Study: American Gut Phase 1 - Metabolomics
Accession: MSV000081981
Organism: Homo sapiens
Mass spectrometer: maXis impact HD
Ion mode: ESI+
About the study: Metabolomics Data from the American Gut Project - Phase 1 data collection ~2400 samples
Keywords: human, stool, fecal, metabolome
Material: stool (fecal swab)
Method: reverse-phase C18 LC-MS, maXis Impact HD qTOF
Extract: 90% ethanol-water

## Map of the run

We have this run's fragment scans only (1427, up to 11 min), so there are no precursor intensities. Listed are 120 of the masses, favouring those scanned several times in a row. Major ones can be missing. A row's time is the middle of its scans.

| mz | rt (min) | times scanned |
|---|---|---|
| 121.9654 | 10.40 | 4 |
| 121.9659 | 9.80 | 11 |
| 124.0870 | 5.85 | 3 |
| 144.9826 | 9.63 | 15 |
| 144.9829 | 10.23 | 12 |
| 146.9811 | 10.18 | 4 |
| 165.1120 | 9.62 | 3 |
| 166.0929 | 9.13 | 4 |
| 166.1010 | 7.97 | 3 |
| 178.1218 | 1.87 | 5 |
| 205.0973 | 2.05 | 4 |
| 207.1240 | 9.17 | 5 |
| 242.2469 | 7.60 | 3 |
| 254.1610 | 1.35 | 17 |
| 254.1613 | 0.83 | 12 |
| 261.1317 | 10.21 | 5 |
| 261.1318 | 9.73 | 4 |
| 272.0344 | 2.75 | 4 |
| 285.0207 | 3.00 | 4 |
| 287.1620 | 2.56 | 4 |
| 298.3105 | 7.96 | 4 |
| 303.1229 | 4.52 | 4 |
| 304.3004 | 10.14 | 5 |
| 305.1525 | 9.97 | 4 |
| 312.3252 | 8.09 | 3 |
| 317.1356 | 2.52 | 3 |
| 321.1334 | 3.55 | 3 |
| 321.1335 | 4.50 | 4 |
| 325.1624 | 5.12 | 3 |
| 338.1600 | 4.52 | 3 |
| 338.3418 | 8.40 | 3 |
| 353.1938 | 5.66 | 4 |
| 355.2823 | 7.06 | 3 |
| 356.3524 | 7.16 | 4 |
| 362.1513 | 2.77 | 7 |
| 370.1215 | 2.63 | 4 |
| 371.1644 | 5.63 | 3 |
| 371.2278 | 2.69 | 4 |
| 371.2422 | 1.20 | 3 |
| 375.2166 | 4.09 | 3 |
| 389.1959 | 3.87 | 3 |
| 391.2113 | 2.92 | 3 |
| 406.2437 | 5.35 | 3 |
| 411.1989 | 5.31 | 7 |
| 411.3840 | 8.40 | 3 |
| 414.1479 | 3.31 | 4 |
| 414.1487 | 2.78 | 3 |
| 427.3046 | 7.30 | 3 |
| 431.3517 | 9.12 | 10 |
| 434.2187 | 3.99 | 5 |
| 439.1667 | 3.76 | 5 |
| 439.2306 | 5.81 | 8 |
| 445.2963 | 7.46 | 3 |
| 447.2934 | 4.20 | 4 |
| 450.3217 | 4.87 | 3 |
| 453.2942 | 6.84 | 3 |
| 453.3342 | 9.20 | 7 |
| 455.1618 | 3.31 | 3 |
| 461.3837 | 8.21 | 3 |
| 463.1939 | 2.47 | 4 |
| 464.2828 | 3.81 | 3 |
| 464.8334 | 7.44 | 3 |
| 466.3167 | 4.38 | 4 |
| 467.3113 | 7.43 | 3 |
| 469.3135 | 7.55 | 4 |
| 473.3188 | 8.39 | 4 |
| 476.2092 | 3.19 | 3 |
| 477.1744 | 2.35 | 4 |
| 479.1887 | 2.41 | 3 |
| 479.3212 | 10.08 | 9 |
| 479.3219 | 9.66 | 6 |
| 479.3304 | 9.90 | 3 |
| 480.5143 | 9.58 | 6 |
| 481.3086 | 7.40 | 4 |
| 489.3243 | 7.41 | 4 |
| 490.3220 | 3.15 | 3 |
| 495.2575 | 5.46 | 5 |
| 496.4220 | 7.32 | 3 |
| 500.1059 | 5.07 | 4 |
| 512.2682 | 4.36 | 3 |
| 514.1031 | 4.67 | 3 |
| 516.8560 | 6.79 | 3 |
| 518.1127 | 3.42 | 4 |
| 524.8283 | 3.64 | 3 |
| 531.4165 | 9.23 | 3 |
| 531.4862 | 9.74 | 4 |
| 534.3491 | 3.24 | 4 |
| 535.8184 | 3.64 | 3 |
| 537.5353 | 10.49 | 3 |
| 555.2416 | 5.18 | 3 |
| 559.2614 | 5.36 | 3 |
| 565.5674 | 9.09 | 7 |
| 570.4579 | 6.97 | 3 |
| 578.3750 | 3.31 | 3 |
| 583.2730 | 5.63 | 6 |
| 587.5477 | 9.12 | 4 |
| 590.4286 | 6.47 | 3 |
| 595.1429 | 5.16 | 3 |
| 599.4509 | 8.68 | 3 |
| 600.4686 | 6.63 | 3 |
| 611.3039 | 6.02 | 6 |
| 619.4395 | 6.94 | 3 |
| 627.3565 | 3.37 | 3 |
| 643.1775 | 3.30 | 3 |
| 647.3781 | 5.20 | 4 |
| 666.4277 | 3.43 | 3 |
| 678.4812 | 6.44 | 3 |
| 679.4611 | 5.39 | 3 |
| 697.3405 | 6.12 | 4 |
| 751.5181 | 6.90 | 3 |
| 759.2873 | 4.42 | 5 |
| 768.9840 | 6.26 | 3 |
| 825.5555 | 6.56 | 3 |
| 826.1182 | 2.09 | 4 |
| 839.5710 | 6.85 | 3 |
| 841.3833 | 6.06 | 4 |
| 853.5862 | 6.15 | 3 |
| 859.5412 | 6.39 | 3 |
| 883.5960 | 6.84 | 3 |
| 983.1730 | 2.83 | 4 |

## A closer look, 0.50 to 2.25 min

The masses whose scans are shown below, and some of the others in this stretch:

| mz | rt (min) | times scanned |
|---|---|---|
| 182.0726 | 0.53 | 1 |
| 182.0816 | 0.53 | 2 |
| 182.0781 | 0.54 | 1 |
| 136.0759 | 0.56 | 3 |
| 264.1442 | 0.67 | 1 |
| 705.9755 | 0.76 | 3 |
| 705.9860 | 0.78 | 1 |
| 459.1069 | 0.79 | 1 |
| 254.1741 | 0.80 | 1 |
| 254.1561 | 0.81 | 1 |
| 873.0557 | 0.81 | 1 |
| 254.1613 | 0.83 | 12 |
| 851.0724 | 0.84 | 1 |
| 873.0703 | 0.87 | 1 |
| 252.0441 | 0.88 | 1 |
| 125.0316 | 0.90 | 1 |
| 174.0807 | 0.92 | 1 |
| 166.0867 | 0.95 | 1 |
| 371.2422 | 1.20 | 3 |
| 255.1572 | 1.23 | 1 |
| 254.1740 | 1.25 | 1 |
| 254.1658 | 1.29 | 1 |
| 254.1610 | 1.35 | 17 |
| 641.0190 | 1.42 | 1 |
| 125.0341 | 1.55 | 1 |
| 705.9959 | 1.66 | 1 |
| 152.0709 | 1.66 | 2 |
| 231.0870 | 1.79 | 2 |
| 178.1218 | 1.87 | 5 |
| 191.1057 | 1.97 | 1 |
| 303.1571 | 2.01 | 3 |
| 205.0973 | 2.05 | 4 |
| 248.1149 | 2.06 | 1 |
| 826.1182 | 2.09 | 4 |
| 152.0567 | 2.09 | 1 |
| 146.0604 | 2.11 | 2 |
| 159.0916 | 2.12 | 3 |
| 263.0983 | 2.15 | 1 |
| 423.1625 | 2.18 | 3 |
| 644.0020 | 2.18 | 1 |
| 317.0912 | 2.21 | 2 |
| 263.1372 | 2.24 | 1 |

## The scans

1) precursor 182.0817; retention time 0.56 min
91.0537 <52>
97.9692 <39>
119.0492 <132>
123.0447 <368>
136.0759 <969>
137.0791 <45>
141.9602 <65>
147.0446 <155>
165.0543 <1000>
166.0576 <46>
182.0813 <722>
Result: Tyrosine, C9H11NO3, [M+H]+, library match (level 2). SMILES NC(Cc1ccc(O)cc1)C(=O)O

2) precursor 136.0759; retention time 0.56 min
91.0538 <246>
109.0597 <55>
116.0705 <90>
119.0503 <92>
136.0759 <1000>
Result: Assigned product ions: 119.0503 C8H7O+, 91.0538 C7H7+. Ion formula C8H10NO+; adduct and structure open. Possibly formed in the source. (p = 1.00)

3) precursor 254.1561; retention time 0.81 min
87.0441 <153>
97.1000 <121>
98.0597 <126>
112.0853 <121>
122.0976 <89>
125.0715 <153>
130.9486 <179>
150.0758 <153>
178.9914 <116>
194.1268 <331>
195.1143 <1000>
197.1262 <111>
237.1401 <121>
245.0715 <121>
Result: Unassigned.

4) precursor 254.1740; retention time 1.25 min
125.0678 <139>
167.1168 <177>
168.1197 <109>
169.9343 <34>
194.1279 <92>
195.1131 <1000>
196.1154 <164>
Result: Best ion formula, uncertain: C14H24NO3+. This spectrum alone may not be enough to confirm it.

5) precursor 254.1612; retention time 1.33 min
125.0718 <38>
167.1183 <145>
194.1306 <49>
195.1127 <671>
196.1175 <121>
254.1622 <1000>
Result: [M+H]+ of C11H19N5O2; a weak lead is Verpacamide A, NC(N)=NCCCC1NC(=O)C2CCCN2C1=O or something close to it. This scan alone may not settle the call. (p = 0.65)

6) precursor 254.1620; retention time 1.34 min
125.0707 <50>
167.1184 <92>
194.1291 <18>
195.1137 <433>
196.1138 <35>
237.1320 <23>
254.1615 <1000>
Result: [M+H]+ of C11H19N5O2; a weak lead is Verpacamide A, NC(N)=NCCCC1NC(=O)C2CCCN2C1=O or something close to it. (p = 0.58)

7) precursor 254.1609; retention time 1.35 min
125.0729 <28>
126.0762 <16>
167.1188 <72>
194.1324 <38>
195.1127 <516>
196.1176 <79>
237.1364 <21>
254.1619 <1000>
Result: Likely formula C11H19N5O2 ([M+H]+, ion C11H20N5O2+). (p = 0.90). Likely class: Carboxylic acids and derivatives. This scan alone may not settle the call.
Ranked candidates for C11H19N5O2 [M+H]+: Verpacamide A, NC(N)=NCCCC1NC(=O)C2CCCN2C1=O: 0.46 | other: 0.54

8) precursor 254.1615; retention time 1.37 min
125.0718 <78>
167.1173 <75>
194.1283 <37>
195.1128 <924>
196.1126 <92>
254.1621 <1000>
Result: [M+H]+ of C11H19N5O2; a weak lead is Verpacamide A, NC(N)=NCCCC1NC(=O)C2CCCN2C1=O or something close to it. (p = 0.59)

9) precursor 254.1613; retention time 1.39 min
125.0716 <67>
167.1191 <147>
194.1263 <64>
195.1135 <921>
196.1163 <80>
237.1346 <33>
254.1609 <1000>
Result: [M+H]+ of C11H19N5O2; a weak lead is Verpacamide A, NC(N)=NCCCC1NC(=O)C2CCCN2C1=O or something close to it. (p = 0.60)

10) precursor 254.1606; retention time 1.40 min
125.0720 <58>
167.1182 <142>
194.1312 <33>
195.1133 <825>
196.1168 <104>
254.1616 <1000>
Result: [M+H]+ of C11H19N5O2; a weak lead is Verpacamide A, NC(N)=NCCCC1NC(=O)C2CCCN2C1=O or something close to it. (p = 0.59)

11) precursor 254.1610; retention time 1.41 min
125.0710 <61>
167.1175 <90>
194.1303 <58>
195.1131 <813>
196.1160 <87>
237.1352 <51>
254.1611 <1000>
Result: Peaks explained: 237.1352 C11H17N4O2+, 195.1131 C10H15N2O2+, 167.1175 C9H15N2O+, 125.0710 C6H9N2O+. [M+H]+ of C11H19N5O2; a weak lead is Verpacamide A, NC(N)=NCCCC1NC(=O)C2CCCN2C1=O or something close to it. (p = 0.60)

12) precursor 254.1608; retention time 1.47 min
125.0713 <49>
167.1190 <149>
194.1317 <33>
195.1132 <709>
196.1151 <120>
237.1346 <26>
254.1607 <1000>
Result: [M+H]+ of C11H19N5O2; a weak lead is Verpacamide A, NC(N)=NCCCC1NC(=O)C2CCCN2C1=O or something close to it. (p = 0.59) Likely class: Carboxylic acids and derivatives.

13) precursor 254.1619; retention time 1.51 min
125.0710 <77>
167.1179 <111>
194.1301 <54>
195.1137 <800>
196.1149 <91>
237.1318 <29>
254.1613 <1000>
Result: [M+H]+ of C11H19N5O2; a weak lead is Verpacamide A, NC(N)=NCCCC1NC(=O)C2CCCN2C1=O or something close to it. (p = 0.59)

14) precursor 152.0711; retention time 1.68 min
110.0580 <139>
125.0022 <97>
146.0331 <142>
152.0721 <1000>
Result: Best ion formula, uncertain: C8H10NO2+.

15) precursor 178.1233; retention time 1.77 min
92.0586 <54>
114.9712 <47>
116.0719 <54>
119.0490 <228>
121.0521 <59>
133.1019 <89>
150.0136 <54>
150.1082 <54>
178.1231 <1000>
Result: Fragment formulas: 133.1019 C10H13+, 119.0490 C8H7O+. Best ion formula, uncertain: C11H16NO+.

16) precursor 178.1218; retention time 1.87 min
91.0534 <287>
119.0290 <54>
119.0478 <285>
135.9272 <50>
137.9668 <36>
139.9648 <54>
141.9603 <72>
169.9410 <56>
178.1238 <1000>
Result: Ion formula C11H16NO+; adduct and structure open. This scan alone may not settle the call.

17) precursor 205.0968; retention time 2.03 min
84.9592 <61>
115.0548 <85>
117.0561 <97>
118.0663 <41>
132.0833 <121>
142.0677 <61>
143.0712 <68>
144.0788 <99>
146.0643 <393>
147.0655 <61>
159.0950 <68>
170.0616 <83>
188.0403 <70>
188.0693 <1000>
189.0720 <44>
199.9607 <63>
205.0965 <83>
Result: Ion formula C11H13N2O2+; adduct and structure open. This scan alone may not settle the call.

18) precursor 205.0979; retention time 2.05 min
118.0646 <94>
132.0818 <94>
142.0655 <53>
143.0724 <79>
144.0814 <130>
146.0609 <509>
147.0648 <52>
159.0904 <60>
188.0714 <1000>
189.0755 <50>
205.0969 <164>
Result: Peaks explained: 188.0714 C11H10NO2+, 146.0609 C9H8NO+. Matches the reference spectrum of Tryptophan. Formula C11H12N2O2, ion [M+H]+, structure NC(Cc1c[nH]c2ccccc12)C(=O)O. The isomer O=C(O)CNCc1c[nH]c2ccccc12 fits about as well.

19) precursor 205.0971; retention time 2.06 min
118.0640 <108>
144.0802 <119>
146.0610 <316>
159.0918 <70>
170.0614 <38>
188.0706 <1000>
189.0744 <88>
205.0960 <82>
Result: Tryptophan, C11H12N2O2, [M+H]+, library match (level 2). SMILES NC(Cc1c[nH]c2ccccc12)C(=O)O Could also be O=C(O)CNCc1c[nH]c2ccccc12.

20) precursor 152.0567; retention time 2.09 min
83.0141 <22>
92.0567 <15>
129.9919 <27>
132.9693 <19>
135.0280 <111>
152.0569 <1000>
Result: Ion formula C5H6N5O+; adduct and structure open.

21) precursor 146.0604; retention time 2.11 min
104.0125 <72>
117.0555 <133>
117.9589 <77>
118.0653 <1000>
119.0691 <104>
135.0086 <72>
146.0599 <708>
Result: Ion formula C9H8NO+; adduct and structure open. Possibly formed in the source. (p = 1.00)

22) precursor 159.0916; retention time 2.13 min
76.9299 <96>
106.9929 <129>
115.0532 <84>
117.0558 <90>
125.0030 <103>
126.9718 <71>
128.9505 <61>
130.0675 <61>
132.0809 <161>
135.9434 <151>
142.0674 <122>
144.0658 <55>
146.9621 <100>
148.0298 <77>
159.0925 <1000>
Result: Ion formula C10H11N2+; adduct and structure open. This scan alone may not settle the call.

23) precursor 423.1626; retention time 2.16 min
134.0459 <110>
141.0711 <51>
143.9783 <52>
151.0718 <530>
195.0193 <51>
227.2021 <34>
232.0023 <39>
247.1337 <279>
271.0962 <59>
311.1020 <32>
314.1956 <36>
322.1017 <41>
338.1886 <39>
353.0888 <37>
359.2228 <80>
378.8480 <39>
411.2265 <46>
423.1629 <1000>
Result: Best ion formula, uncertain: C17H23N6O7+. (p = 0.69).
Ranked candidates for C17H22N6O7 [M+H]+: Nc1nc(N)c2ncn(C3C=CC(COC4OC(C(=O)O)C(O)C(O)C4O)C3)c2n1 (in silico): 0.13 | other: 0.87

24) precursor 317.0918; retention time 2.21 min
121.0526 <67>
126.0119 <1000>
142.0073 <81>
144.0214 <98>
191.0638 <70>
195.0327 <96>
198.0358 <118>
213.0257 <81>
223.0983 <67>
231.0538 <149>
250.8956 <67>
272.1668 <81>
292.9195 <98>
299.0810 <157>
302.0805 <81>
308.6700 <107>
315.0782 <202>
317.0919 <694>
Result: Candidate ion formulas, none certain: C11H17N4O5S+ 0.10. Precursor loses H2O to 299.0810.

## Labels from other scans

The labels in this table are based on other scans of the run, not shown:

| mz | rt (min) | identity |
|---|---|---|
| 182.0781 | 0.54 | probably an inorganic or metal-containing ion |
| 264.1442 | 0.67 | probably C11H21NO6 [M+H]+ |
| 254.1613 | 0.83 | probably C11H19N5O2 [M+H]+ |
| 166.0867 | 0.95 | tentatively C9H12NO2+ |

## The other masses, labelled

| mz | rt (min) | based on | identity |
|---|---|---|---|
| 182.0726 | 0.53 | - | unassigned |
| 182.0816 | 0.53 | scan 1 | putatively Tyrosine, C9H11NO3 [M+H]+ |
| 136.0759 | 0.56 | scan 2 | C8H10NO+ |
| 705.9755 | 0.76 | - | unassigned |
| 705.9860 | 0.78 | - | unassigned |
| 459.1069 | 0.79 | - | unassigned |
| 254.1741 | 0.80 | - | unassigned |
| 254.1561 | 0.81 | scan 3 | unassigned |
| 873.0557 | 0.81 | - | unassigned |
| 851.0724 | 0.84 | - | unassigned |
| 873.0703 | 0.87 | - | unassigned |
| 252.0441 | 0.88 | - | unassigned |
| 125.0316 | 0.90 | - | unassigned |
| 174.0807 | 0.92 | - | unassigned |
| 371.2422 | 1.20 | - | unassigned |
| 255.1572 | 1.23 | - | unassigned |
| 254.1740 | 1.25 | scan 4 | tentatively C14H24NO3+ |
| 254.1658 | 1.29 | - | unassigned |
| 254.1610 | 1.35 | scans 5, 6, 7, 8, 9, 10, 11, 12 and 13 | tentatively Verpacamide A or an isomer, C11H19N5O2 [M+H]+ |
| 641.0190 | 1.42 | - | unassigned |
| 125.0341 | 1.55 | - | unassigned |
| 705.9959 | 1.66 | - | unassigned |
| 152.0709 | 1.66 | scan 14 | tentatively C8H10NO2+ |
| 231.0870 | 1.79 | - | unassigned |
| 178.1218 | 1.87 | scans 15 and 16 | tentatively C11H16NO+ |
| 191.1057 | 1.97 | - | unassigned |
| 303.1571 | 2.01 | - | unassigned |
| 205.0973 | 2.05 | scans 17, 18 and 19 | putatively Tryptophan or an isomer, C11H12N2O2 [M+H]+ |
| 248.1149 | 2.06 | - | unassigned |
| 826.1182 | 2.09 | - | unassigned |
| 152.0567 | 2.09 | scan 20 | probably C5H6N5O+ |
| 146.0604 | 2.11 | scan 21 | C9H8NO+ |
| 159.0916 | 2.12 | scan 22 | probably C10H11N2+ |
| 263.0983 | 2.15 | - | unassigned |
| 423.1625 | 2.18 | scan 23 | tentatively C17H23N6O7+ |
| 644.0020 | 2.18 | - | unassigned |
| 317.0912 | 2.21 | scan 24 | unassigned |
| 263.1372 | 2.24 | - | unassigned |